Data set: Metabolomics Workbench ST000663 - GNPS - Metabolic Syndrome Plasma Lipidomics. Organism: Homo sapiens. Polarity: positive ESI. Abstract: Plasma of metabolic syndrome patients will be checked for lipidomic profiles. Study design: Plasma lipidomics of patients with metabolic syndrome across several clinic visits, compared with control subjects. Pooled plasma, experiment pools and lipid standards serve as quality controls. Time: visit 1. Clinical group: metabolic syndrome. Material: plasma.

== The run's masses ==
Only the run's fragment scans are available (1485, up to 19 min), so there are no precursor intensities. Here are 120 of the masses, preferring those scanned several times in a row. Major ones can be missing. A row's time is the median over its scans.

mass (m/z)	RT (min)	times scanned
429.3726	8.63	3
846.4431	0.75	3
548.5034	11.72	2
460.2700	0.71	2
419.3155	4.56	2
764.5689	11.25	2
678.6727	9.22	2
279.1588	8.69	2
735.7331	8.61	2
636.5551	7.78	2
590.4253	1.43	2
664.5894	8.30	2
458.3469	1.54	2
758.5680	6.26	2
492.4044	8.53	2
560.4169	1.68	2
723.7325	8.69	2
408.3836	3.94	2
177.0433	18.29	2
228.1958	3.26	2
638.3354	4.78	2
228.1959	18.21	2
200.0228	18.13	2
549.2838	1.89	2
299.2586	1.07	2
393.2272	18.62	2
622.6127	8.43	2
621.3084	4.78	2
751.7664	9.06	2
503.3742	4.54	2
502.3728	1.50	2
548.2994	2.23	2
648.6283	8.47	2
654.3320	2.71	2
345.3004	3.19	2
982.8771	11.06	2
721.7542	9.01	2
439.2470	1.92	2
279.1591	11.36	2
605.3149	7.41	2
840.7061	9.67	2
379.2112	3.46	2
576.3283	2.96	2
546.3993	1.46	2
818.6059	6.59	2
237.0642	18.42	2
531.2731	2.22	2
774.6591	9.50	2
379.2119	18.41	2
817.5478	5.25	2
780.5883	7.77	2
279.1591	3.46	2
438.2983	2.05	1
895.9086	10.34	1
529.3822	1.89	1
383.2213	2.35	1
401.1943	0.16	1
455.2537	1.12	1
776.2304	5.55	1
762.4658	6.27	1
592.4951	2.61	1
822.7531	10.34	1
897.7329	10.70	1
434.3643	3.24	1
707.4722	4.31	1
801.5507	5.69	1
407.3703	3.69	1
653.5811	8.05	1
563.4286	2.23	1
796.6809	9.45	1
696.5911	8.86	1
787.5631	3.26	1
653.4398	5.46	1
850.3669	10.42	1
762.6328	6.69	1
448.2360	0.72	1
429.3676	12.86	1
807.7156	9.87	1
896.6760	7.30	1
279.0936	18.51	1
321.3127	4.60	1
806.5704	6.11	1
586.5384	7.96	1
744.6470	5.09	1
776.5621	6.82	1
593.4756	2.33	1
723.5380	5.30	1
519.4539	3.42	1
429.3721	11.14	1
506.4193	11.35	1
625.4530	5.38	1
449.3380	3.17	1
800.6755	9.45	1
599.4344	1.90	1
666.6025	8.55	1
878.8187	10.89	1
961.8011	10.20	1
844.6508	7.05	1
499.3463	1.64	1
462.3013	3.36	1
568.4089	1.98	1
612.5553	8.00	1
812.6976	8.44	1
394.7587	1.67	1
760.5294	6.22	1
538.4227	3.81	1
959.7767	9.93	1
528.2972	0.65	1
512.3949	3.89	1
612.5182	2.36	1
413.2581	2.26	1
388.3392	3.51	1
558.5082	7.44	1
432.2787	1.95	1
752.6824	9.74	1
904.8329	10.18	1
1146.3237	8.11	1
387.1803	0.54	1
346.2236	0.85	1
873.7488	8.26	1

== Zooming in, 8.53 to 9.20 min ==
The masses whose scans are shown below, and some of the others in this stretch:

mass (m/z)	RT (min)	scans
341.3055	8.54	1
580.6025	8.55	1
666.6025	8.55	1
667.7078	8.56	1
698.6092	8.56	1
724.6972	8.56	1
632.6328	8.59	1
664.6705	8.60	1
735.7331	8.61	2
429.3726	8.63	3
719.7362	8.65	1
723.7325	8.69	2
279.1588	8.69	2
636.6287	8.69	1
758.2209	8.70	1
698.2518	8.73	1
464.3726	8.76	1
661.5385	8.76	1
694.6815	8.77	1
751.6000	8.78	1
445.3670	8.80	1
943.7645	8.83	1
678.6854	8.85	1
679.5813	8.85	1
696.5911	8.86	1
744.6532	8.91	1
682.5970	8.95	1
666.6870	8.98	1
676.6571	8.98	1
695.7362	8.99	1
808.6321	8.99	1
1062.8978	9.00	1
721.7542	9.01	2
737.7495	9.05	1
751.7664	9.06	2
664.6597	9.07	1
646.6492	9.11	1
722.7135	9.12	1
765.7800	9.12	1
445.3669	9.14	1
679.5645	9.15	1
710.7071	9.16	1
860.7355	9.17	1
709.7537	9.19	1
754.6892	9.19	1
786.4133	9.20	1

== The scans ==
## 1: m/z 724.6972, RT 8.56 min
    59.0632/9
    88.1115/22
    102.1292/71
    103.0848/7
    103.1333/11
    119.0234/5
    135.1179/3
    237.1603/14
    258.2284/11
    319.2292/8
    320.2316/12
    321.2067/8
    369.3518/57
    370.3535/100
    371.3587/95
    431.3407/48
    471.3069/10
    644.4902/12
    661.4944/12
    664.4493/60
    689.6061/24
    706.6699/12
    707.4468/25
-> Tentative composition C49H90NO2+.

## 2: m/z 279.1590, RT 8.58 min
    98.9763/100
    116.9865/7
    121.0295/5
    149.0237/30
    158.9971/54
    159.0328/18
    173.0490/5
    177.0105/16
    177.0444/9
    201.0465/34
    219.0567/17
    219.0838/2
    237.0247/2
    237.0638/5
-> Probably not a sample metabolite as such: calcium adduct ion, CaC10H27N2O4+.

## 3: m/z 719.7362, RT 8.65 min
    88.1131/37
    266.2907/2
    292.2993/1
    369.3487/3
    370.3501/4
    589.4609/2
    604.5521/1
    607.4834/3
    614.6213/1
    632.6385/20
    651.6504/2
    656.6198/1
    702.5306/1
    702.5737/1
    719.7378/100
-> Small ions: 88.1131 C5H14N+. Formula candidates: C47H95N2O2+ 0.32. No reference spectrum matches.

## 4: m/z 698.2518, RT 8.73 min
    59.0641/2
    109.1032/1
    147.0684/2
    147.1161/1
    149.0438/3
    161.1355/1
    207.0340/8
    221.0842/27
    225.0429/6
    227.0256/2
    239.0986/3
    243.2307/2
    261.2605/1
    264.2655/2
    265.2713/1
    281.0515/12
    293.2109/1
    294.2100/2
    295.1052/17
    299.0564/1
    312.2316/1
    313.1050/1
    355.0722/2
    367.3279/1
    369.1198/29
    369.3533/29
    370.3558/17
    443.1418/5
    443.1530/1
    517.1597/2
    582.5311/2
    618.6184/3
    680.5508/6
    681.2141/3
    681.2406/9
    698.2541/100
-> Reads as siloxane background ion. This scan alone may not settle the call.

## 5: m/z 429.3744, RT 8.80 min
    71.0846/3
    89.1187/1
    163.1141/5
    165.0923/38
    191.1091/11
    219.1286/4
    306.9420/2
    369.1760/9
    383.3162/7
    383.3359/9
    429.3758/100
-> Tentative composition C29H49O2+. This scan alone may not settle the call.

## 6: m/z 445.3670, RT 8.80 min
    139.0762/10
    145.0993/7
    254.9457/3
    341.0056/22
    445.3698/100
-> Tentative composition C29H49O3+. This scan alone may not settle the call.

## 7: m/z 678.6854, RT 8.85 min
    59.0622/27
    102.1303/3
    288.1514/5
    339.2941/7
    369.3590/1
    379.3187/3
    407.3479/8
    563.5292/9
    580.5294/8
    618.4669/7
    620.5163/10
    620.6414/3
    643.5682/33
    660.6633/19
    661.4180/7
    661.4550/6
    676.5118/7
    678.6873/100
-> Reads as inorganic or metal-containing ion. This scan alone may not settle the call.

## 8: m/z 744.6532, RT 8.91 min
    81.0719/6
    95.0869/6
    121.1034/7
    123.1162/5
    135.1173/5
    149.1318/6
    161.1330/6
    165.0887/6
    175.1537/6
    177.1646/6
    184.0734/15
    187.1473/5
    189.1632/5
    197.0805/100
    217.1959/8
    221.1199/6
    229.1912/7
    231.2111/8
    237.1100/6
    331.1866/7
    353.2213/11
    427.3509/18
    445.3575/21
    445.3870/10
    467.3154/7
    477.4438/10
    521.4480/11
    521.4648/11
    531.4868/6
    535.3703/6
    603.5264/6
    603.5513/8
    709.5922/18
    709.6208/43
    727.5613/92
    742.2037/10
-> Small ions: 161.1330 C12H17+, 149.1318 C11H17+, 135.1173 C10H15+, 123.1162 C9H15+. No formula scored well. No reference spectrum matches.

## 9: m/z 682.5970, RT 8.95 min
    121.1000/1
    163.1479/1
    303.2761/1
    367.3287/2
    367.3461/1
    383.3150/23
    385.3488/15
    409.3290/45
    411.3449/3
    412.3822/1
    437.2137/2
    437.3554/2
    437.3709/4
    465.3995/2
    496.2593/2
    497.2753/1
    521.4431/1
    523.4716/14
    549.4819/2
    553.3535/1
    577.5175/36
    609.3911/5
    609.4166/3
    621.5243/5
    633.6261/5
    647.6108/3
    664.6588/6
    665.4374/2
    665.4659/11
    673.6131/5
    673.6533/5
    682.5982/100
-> Ion C41H80NO6+, likely [M+NH4]+ of C41H76O6; structure open. Likely class: Glycerolipids. This scan alone may not settle the call.
Fragment ions:
  m/z 383.3150 C23H43O4+
  m/z 409.3290 C25H45O4+
  m/z 411.3449 C25H47O4+
  m/z 523.4716 C33H63O4+
  m/z 577.5175 C37H69O4+
  m/z 682.5982 precursor

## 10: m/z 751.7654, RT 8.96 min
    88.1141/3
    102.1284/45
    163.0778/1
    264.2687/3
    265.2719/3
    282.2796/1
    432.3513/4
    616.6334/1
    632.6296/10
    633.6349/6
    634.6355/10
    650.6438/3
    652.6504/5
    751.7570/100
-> Small ions: 102.1284 C6H16N+. Formula candidates: C48H99N2O3+ 0.29. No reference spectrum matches.

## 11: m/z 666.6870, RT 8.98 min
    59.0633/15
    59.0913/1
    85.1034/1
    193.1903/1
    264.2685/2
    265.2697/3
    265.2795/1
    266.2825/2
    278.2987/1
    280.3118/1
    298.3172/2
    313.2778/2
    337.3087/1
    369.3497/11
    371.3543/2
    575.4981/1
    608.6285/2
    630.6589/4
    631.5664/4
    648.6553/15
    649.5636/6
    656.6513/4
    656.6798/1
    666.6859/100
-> Reads as inorganic or metal-containing ion. This scan alone may not settle the call.

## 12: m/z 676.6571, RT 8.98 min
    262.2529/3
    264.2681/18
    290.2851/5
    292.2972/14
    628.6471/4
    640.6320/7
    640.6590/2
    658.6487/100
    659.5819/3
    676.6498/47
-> Tentatively the lipid Cer 44:2;O2 (C44H85NO3, [M+H]+).
Fragment ions:
  m/z 264.2681 C18H34N+
  m/z 290.2851 C20H36N+
  m/z 658.6487 C44H84NO2+ (loss of H2O)

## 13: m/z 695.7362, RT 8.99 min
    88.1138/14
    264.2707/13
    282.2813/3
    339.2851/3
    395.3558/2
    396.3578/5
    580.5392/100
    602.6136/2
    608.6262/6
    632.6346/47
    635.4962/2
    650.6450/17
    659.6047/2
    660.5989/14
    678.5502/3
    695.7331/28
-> Reads as inorganic or metal-containing ion.

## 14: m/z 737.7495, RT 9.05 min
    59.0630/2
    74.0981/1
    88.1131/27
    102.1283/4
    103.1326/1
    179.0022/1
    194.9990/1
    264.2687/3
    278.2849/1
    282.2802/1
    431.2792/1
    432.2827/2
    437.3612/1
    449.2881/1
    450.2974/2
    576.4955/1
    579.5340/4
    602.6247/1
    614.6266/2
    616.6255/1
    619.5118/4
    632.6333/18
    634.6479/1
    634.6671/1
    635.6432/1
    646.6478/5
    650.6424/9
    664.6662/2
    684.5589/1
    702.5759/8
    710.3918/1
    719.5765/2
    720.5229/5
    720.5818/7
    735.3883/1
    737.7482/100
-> Small ions: 102.1283 C6H16N+, 88.1131 C5H14N+. Formula candidates: C47H97N2O3+ 0.16. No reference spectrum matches.

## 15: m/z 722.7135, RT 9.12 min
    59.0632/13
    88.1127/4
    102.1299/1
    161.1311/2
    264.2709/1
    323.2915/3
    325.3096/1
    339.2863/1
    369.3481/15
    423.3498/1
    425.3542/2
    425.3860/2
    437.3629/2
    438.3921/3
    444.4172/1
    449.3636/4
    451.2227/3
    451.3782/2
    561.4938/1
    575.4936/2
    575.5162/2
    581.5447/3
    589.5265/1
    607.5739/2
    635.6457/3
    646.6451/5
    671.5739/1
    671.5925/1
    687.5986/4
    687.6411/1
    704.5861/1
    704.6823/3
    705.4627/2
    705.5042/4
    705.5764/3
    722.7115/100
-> Small ions: 88.1127 C5H14N+. No formula scored well. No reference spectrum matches.

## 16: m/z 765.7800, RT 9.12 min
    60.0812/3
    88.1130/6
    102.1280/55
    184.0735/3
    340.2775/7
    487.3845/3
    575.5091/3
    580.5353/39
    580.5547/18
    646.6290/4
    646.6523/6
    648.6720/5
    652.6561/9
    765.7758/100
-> Small ions: 102.1280 C6H16N+, 88.1130 C5H14N+, 60.0812 C3H10N+. No formula scored well. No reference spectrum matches.

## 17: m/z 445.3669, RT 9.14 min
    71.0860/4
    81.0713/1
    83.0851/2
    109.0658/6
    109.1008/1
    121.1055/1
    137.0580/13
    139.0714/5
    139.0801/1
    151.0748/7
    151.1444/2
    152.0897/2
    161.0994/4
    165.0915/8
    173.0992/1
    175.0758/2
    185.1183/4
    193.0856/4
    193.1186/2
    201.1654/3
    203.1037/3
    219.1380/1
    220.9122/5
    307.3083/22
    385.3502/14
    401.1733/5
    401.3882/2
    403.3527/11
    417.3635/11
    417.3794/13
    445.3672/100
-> Tentative composition C29H49O3+.

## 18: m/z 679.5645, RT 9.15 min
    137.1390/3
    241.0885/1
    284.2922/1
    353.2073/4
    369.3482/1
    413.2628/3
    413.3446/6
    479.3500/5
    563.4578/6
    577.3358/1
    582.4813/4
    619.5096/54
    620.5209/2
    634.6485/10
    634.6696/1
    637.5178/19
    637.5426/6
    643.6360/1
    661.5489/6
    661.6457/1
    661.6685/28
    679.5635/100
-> Tentative composition C45H75O4+. This ion alone may not settle the call.
Fragment ions:
  m/z 479.3500 C32H47O3+
  m/z 619.5096 C42H67O3+ (loss of C3H8O)
  m/z 637.5178 C42H69O4+ (loss of C3H6)
  m/z 679.5635 precursor

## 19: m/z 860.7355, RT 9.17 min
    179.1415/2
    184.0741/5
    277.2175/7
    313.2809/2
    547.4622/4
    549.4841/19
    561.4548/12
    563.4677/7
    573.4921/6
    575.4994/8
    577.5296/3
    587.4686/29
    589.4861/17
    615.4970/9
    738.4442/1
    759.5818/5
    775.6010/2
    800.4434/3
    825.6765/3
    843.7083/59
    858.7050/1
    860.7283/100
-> Tentative composition C53H98NO7+.
Fragment ions:
  m/z 277.2175 C18H29O2+
  m/z 561.4548 C35H61O5+
  m/z 563.4677 C35H63O5+
  m/z 587.4686 C37H63O5+
  m/z 589.4861 C37H65O5+
  m/z 615.4970 C39H67O5+
  m/z 843.7083 C53H95O7+ (loss of NH3)
  m/z 860.7283 precursor

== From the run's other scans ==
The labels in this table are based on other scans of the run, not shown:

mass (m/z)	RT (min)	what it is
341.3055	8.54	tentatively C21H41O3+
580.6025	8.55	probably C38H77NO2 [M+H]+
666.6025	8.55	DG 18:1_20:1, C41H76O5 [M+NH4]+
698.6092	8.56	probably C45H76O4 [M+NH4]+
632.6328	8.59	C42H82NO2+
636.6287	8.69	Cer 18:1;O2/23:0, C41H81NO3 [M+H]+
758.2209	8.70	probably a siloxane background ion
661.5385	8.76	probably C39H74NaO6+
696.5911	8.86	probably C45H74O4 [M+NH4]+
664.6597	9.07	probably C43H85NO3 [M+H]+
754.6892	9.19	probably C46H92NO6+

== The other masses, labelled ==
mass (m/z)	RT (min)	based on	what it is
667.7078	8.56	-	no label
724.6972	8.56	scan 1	tentatively C49H90NO2+
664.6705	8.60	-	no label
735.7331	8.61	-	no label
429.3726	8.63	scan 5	tentatively C29H49O2+
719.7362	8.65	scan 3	no label
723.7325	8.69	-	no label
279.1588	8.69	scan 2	probably a calcium adduct ion
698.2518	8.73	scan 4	probably a siloxane background ion
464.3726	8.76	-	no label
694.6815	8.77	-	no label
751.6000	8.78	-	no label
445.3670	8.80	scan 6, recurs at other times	tentatively C29H49O3+ (perhaps background, or a peak's tail)
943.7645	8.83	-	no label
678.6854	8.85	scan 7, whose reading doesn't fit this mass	no label
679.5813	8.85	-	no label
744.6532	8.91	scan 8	no label
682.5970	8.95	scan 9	probably C41H76O6 [M+NH4]+
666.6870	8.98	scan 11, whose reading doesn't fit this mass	no label
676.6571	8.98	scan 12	tentatively Cer 44:2;O2, C44H85NO3 [M+H]+
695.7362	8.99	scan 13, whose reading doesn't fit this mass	no label
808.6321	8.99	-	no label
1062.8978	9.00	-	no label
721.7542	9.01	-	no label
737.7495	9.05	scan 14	no label
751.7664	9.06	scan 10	no label
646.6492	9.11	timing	probably [M+H-H2O]+ of the molecule that gives 664.6597 (C43H85NO3)
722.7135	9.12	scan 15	no label
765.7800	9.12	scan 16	no label
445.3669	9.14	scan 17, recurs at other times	tentatively C29H49O3+ (perhaps background, or a peak's tail)
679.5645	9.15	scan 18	tentatively C45H75O4+
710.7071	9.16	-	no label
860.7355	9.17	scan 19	tentatively C53H98NO7+
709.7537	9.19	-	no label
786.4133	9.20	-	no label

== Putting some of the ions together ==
- At 9.07 min, 2 masses probably come from one molecule, C43H85NO3: 664.6597 [M+H]+ and 646.6492 [M+H-H2O]+.